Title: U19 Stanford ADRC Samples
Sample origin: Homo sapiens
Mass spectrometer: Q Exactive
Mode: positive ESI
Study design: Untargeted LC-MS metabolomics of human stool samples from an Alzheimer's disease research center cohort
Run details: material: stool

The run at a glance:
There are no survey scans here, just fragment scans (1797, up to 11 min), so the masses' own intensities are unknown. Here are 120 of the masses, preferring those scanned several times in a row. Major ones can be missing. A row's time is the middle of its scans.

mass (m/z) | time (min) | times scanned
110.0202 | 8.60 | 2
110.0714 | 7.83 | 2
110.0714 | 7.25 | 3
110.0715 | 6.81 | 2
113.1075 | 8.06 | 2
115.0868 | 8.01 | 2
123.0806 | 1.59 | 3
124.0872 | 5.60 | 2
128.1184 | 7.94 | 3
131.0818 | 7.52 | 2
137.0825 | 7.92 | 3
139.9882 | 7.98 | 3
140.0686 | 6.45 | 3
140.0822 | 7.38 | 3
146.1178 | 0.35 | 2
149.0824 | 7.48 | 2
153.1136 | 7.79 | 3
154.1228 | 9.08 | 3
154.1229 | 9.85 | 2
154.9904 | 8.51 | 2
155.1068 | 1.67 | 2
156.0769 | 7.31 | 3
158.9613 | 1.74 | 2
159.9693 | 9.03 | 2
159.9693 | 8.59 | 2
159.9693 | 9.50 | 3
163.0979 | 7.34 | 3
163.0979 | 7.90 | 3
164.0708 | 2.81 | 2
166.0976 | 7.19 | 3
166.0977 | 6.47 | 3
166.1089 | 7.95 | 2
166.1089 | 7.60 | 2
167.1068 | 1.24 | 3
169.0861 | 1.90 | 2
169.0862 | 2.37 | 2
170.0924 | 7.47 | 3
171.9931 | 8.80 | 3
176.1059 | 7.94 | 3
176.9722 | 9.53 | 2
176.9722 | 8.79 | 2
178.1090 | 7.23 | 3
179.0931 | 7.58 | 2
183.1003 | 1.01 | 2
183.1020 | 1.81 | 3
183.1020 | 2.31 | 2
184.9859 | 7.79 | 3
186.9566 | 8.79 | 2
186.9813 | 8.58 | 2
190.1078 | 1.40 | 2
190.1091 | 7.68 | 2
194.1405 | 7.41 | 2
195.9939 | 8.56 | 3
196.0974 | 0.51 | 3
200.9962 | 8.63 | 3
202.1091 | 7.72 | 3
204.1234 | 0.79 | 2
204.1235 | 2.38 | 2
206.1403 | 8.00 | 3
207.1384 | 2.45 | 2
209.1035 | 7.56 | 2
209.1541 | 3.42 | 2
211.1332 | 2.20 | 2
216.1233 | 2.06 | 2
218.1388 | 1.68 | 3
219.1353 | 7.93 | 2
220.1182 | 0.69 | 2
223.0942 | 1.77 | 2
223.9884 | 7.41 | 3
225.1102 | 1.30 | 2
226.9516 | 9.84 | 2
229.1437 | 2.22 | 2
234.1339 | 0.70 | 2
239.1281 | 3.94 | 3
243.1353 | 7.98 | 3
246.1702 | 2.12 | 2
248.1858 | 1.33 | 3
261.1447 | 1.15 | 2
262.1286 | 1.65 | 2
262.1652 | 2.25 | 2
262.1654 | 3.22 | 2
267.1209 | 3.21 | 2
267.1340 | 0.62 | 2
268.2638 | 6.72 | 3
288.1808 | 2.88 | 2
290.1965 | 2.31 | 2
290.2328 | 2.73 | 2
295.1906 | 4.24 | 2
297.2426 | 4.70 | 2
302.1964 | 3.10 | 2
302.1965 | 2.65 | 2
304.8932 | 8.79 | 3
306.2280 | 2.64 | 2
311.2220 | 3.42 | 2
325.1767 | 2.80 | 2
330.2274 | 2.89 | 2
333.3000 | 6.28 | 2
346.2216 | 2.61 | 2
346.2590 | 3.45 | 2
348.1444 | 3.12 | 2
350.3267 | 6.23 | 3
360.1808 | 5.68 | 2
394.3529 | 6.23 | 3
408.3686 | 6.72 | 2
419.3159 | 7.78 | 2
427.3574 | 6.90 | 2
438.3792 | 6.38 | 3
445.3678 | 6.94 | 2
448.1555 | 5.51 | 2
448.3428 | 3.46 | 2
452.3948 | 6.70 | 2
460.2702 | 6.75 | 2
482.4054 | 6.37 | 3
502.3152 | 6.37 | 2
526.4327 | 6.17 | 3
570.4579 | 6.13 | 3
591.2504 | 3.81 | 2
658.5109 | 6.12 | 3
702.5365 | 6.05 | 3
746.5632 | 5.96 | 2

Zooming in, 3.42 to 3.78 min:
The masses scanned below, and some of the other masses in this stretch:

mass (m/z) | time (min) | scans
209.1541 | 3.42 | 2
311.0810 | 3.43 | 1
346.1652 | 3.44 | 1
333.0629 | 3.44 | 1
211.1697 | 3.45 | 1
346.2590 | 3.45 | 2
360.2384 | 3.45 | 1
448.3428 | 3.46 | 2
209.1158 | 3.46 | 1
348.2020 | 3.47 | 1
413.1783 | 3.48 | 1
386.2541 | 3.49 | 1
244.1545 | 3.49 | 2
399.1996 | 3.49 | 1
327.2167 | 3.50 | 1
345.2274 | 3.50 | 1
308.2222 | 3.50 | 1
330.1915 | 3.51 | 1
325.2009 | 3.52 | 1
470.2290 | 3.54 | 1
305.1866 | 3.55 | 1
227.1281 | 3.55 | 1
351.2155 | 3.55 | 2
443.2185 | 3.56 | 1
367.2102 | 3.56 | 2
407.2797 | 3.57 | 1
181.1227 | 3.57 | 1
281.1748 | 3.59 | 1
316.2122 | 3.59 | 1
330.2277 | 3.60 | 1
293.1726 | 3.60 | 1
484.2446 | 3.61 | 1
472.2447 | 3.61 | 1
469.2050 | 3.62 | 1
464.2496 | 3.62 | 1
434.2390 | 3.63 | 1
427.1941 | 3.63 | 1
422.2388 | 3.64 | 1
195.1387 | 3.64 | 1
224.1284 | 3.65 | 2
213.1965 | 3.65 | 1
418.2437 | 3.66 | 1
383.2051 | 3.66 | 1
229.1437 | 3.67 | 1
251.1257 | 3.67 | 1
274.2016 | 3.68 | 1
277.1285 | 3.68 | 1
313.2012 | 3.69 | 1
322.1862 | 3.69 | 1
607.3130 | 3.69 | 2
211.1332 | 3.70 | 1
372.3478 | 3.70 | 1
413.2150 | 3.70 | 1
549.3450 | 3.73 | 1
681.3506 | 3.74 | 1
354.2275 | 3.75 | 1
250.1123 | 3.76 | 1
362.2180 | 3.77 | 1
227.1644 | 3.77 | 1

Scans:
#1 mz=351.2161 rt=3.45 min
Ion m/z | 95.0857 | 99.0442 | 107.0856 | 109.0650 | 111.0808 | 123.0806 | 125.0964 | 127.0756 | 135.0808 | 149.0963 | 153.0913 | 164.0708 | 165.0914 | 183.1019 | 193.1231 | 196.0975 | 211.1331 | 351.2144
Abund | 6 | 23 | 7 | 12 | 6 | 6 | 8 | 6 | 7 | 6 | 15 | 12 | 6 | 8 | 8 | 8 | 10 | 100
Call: Ranked ion formulas (unconfirmed): C20H31O5+ 0.82. Assuming C20H31O5+: assigned product ions: 153.0913 C9H13O2+, 99.0442 C5H7O2+. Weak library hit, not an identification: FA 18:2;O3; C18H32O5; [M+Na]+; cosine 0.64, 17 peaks. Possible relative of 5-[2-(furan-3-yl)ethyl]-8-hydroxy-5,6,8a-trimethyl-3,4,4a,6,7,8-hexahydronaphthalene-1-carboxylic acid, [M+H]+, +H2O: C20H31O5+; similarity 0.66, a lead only.

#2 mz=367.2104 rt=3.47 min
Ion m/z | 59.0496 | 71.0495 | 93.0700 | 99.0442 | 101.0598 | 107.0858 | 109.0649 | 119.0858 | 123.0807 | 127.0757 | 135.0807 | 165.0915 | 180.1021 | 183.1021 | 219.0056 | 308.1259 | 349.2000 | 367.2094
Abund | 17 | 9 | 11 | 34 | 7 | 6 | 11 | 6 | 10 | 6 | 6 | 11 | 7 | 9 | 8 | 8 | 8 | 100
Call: Precursor loses H2O to 349.2000. Ion formula probably C18H32NaO6+. This scan alone may not settle the call. Estimated probability 0.78.

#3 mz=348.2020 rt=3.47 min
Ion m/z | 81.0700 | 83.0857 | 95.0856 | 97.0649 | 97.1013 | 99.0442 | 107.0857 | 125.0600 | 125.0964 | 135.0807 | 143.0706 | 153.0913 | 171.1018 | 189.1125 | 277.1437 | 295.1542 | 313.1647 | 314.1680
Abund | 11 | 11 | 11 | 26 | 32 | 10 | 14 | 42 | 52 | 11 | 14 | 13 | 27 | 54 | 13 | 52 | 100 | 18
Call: Precursor loses H2O + NH3 to 313.1647. Ion formula probably C16H30NO7+.

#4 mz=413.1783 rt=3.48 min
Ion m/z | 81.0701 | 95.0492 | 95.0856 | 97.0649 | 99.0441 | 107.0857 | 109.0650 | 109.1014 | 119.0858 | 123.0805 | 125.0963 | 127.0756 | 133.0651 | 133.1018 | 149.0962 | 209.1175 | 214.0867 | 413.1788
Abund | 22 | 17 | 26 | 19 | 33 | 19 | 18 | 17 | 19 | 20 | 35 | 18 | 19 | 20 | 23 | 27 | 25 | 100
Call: Ion formula probably C18H30NaO9+.

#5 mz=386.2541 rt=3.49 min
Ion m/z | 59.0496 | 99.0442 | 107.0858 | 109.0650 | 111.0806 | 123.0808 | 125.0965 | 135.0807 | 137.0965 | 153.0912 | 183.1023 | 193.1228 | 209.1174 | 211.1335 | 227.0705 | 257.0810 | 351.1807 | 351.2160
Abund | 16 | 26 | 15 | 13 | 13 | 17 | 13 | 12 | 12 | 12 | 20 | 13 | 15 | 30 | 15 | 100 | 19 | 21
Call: Assigned ions: 351.2160 C20H31O5+, 211.1335 C12H19O3+, 183.1023 C10H15O3+, 99.0442 C5H7O2+. Ion formula probably C20H36NO6+. Estimated probability 0.56.

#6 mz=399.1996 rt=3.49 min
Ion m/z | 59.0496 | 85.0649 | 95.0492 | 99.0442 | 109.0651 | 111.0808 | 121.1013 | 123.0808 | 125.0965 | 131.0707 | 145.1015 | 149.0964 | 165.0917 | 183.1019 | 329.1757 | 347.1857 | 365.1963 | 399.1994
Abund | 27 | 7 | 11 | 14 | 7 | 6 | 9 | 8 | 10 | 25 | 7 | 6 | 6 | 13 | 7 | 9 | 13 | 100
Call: Small ions: 131.0707 C6H11O3+, 125.0965 C8H13O+, 99.0442 C5H7O2+, 95.0492 C6H7O+, 59.0496 C3H7O+.

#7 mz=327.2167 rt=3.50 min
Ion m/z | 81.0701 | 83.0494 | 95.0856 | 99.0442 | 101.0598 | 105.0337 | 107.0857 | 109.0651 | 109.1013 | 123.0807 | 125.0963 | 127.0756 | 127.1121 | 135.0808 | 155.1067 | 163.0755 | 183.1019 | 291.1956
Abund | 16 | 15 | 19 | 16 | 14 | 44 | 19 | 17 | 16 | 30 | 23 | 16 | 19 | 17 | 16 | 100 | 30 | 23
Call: Precursor loses 2 H2O to 291.1956. Fragment formulas: 163.0755 C10H11O2+, 123.0807 C8H11O+, 105.0337 C7H5O+. Ion formula probably C18H31O5+. Estimated probability 0.81.
Possible structures (probability):
Antibiotic A 121, C=CC(C)(C)C1(C)OC=CC1(C)CC(=O)C(O)C(OC)C(C)O as [M+H]+ (0.19)
delta14-9-PhytoF, CCC(O)C=CC(O)C1CC(O)C(CCCCCCCC(=O)O)O1 as [M+H-H2O]+ (0.10)
delta14-10-PhytoF, CCC(O)C=CC1OC(C(O)CCCCCCCC(=O)O)CC1O as [M+H-H2O]+ (0.05)
other (0.66)

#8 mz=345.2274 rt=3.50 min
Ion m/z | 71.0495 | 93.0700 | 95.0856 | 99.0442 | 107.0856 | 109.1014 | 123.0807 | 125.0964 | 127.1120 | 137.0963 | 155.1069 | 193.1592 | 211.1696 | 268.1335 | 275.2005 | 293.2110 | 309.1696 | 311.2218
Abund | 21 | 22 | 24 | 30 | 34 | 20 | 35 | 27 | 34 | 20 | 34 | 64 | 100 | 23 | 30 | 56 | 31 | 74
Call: Ion formula C18H33O6+; adduct and structure open. This scan alone may not settle the call. Estimated probability 0.95.

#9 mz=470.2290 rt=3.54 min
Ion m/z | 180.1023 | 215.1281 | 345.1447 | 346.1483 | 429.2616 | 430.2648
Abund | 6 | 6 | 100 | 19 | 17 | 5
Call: Ion formula probably C25H32N3O6+. This ion alone may not settle the call. Estimated probability 0.57.

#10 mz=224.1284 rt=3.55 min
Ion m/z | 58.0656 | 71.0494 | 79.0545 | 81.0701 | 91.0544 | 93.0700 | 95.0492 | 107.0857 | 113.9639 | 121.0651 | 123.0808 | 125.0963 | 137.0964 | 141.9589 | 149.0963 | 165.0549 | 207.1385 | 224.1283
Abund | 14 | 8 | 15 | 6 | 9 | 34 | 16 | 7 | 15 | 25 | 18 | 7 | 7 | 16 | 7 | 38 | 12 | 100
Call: Assigned product ions: 165.0549 C9H9O3+, 123.0808 C8H11O+, 121.0651 C8H9O+, 93.0700 C7H9+. Ion formula C12H18NO3+; adduct and structure open. Estimated probability 0.90.

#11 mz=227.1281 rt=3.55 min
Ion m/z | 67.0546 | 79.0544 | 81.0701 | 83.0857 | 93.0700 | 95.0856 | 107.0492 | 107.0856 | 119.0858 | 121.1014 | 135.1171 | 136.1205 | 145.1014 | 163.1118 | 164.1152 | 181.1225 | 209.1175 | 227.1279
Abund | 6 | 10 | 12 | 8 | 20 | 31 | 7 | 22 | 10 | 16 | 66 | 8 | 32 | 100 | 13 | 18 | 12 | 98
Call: Ion formula C12H19O4+; adduct and structure open. Estimated probability 1.00.

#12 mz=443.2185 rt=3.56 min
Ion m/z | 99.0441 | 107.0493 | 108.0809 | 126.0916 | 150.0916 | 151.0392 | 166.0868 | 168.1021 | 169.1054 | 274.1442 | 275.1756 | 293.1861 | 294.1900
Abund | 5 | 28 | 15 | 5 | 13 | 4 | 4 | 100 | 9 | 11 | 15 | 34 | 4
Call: Peaks explained: 293.1861 C16H25N2O3+, 168.1021 C9H14NO2+, 108.0809 C7H10N+, 107.0493 C7H7O+. Ion formula probably C24H31N2O6+. Estimated probability 0.63.

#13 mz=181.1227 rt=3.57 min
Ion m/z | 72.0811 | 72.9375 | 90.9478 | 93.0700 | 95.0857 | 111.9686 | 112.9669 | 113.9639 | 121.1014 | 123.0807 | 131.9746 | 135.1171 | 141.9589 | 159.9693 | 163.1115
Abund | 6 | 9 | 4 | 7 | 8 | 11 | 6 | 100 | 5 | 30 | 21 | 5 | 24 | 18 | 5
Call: Ion formula C11H17O2+; adduct and structure open. This ion alone may not settle the call. Much of the strong signal is not assigned to this ion.

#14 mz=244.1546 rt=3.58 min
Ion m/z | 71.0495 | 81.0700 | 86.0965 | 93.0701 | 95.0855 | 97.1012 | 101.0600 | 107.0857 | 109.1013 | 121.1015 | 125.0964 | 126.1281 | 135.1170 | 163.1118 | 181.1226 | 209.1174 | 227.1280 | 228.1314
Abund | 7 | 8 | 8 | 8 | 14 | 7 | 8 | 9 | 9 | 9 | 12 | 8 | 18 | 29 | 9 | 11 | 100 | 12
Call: Peaks explained: 227.1280 C12H19O4+, 163.1118 C11H15O+. Ion formula C12H22NO4+; adduct and structure open. Estimated probability 1.00.

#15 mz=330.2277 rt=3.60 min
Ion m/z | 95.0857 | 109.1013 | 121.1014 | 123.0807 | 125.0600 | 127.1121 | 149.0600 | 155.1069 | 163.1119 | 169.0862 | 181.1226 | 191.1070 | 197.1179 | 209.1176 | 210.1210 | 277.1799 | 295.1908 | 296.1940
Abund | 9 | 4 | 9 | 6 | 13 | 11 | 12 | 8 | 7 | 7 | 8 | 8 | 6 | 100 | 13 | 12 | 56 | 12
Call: Precursor loses H2O + NH3 to 295.1908. Peaks explained: 295.1908 C17H27O4+, 277.1799 C17H25O3+, 149.0600 C9H9O2+, 125.0600 C7H9O2+. Ion C17H32NO5+, likely [M+NH4]+ of C17H28O5; structure open. Much of the strong signal is not assigned to this ion.

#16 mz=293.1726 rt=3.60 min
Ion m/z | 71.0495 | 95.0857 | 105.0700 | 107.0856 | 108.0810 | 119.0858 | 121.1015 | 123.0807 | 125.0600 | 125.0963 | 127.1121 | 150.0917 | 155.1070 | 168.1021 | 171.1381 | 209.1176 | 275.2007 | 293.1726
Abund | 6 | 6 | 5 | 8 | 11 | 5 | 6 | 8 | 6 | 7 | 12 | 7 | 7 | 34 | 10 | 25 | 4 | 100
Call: Ion formula probably C15H26NaO4+. This spectrum alone may not be enough to confirm it. Estimated probability 0.73.

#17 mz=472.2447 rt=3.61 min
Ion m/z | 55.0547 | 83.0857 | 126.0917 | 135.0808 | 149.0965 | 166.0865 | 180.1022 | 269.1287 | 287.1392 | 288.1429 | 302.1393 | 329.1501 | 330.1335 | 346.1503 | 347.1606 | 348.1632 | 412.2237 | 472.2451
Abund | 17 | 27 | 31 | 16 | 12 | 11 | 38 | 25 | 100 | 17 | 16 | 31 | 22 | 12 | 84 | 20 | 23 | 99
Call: Precursor loses C2H4O2 to 412.2237. Fragment formulas: 347.1606 C18H23N2O5+, 329.1501 C18H21N2O4+, 287.1392 C16H19N2O3+, 180.1022 C10H14NO2+, 126.0917 C7H12NO+, 83.0857 C6H11+. Ion formula probably C25H34N3O6+. Estimated probability 0.59.

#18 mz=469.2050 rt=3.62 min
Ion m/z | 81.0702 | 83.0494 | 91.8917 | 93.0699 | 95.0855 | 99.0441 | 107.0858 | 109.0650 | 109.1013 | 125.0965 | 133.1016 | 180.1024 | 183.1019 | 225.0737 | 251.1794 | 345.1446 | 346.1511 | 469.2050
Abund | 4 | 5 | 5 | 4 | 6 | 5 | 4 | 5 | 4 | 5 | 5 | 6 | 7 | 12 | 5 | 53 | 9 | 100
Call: Ion formula C21H34NaO10+; adduct and structure open. This ion alone may not settle the call.

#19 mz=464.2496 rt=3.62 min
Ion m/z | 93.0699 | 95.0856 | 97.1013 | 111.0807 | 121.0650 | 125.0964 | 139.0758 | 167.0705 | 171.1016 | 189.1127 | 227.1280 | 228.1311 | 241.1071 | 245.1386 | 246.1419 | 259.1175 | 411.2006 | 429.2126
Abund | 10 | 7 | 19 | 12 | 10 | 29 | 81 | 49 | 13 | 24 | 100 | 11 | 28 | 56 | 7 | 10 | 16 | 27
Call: Precursor loses H2O + NH3 to 429.2126. Peaks explained: 245.1386 C12H21O5+, 241.1071 C12H17O5+, 227.1280 C12H19O4+, 167.0705 C9H11O3+, 139.0758 C8H11O2+, 125.0964 C8H13O+. Ion formula probably C21H38NO10+.

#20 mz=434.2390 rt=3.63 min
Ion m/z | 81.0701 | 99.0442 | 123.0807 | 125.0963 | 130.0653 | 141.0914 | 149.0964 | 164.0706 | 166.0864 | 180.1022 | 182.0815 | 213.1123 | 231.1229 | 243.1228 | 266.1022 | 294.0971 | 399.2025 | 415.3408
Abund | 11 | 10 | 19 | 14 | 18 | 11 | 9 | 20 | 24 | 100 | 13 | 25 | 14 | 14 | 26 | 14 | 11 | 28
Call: Precursor loses H2O + NH3 to 399.2025. Ion formula probably C20H36NO9+. This scan alone may not settle the call. Estimated probability 0.82.

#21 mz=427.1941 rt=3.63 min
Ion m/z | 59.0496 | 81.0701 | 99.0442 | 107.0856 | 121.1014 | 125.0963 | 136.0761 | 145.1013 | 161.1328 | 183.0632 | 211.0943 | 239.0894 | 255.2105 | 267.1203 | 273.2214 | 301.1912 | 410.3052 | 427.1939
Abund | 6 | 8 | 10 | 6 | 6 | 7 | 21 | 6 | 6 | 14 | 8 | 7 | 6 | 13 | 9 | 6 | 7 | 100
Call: Ion formula probably C19H32NaO9+. This scan alone may not settle the call. Estimated probability 0.70.

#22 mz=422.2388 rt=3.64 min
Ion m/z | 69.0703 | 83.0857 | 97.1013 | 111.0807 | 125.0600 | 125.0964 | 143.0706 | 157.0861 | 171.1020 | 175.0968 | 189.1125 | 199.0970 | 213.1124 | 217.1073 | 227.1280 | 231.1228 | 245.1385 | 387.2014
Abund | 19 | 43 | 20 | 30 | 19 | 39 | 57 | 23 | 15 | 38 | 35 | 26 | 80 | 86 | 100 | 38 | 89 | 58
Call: Precursor loses H2O + NH3 to 387.2014. Peaks explained: 245.1385 C12H21O5+, 227.1280 C12H19O4+, 217.1073 C10H17O5+. Ion formula probably C19H36NO9+.

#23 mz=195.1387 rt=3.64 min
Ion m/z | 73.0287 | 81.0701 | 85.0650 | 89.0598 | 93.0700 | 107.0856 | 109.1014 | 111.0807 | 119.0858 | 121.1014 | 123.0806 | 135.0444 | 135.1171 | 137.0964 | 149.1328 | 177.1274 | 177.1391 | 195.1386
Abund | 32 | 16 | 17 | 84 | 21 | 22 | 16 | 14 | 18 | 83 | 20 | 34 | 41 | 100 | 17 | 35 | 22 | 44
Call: Precursor loses H2O to 177.1274, CH2O2 to 149.1328, C2H4O2 to 135.1171. Small ions: 137.0964 C9H13O+, 135.1171 C10H15+, 121.1014 C9H13+, 89.0598 C4H9O2+, 73.0287 C3H5O2+. Often a marker: 89.0598 (polyethylene glycol unit); isomers are possible.

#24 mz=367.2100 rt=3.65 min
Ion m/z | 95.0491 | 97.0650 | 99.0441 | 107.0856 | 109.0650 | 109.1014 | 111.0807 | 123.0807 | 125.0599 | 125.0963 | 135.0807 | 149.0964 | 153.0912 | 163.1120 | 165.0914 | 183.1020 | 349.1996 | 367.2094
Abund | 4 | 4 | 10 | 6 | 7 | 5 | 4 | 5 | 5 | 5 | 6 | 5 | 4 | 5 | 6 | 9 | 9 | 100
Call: Precursor loses H2O to 349.1996. Small ions: 165.0914 C10H13O2+, 135.0807 C9H11O+, 109.0650 C7H9O+, 107.0856 C8H11+, 99.0441 C5H7O2+. Ranked ion formulas (unconfirmed): C18H32NaO6+ 0.45.

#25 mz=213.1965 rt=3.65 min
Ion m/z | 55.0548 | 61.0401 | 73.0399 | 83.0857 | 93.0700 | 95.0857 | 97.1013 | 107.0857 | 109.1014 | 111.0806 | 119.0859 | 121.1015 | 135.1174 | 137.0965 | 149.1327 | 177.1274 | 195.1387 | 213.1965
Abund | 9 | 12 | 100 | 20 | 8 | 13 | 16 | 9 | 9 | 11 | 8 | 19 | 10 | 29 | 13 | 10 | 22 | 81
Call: Fragments: 121.1015 C9H13+, 97.1013 C7H13+, 83.0857 C6H11+, 73.0399 C2H5N2O+. Ion C12H25N2O+, likely [M+H]+ of C12H24N2O; structure open. Estimated probability 0.84.

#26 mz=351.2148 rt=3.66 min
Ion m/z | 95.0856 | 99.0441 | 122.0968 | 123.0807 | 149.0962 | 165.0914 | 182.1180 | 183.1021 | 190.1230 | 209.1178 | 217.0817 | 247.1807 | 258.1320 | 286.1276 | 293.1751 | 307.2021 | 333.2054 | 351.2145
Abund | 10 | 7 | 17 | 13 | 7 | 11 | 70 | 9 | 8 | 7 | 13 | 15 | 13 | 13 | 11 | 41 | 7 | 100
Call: Precursor loses H2O to 333.2054. Ion formula probably C18H32NaO5+. This scan alone may not settle the call. Much of the strong signal is not assigned to this ion.

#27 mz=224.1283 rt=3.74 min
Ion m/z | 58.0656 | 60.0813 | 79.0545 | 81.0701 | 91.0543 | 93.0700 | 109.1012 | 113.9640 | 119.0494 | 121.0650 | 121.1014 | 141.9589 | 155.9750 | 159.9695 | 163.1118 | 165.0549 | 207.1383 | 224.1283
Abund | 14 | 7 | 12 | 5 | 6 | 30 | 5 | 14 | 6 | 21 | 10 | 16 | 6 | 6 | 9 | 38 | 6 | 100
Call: Ion formula C12H18NO3+; adduct and structure open. Estimated probability 1.00.

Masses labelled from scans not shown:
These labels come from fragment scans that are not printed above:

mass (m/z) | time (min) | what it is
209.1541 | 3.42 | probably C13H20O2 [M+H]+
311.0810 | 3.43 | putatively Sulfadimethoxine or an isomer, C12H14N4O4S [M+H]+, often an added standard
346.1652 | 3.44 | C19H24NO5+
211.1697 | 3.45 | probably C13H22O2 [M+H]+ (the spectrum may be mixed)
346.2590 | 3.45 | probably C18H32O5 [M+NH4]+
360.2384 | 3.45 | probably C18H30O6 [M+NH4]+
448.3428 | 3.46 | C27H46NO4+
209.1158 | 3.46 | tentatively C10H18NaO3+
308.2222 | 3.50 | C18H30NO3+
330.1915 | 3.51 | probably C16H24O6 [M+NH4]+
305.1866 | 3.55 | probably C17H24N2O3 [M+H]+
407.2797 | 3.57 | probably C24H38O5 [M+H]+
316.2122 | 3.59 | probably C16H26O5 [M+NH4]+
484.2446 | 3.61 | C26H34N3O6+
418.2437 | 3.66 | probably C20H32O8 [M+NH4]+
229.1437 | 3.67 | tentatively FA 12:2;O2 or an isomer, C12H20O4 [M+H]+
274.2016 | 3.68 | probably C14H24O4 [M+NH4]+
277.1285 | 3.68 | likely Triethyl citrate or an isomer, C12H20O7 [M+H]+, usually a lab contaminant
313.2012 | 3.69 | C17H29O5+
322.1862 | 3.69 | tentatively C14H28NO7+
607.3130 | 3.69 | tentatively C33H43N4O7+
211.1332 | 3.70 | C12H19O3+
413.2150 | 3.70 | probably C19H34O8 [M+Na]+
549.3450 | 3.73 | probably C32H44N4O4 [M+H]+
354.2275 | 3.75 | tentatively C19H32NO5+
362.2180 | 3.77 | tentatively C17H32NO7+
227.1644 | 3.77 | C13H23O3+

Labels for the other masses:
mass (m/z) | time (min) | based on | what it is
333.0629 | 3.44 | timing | probably [M+Na]+ of the molecule that gives 311.0810 (putatively Sulfadimethoxine or an isomer), often an added standard
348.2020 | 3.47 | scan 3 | tentatively C16H30NO7+
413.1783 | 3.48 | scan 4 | tentatively C18H30NaO9+
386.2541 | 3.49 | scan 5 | tentatively C20H36NO6+
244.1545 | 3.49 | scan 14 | C12H22NO4+
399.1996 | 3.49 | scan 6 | not assigned
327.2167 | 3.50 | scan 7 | tentatively C18H31O5+
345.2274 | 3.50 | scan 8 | probably C18H33O6+
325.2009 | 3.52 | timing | probably [M+H-H2O]+ of the molecule that gives 360.2384 (C18H30O6)
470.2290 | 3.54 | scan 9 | tentatively C25H32N3O6+
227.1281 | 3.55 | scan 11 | C12H19O4+
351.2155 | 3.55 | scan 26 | tentatively C18H32NaO5+ (the spectrum may be mixed)
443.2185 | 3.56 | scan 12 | tentatively C24H31N2O6+
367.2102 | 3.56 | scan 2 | tentatively C18H32NaO6+
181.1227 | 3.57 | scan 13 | probably C11H17O2+ (the spectrum may be mixed)
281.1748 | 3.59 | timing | probably [M+H-H2O]+ of the molecule that gives 316.2122 (C16H26O5)
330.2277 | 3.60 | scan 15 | probably C17H28O5 [M+NH4]+ (the spectrum may be mixed)
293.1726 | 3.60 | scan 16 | tentatively C15H26NaO4+
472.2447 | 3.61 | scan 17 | tentatively C25H34N3O6+
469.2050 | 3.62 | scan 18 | probably C21H34NaO10+
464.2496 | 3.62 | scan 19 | tentatively C21H38NO10+
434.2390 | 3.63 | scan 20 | tentatively C20H36NO9+
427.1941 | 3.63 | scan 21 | tentatively C19H32NaO9+
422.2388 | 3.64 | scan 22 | tentatively C19H36NO9+
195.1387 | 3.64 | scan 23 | not assigned
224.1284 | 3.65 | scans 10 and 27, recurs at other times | C12H18NO3+ (perhaps background, or a peak's tail)
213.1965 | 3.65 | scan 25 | probably C12H24N2O [M+H]+
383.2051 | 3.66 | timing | probably [M+H-H2O]+ of the molecule that gives 418.2437 (C20H32O8)
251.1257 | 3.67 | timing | probably [M+Na]+ of the molecule that gives 229.1437 (tentatively FA 12:2;O2 or an isomer)
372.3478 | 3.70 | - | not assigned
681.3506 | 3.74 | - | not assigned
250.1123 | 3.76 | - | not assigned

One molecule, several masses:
- At 3.43 min, 2 masses probably come from one molecule, putatively Sulfadimethoxine or an isomer (C12H14N4O4S), often an added standard: 311.0810 [M+H]+ and 333.0629 [M+Na]+.
- At 3.45 min, 2 masses probably come from one molecule, C18H30O6: 360.2384 [M+NH4]+ and 325.2009 [M+H-H2O]+.
- At 3.59 min, 2 masses probably come from one molecule, C16H26O5: 316.2122 [M+NH4]+ and 281.1748 [M+H-H2O]+.
- At 3.66 min, 2 masses probably come from one molecule, C20H32O8: 418.2437 [M+NH4]+ and 383.2051 [M+H-H2O]+.
- At 3.67 min, 2 masses probably come from one molecule, tentatively FA 12:2;O2 or an isomer (C12H20O4): 229.1437 [M+H]+ and 251.1257 [M+Na]+.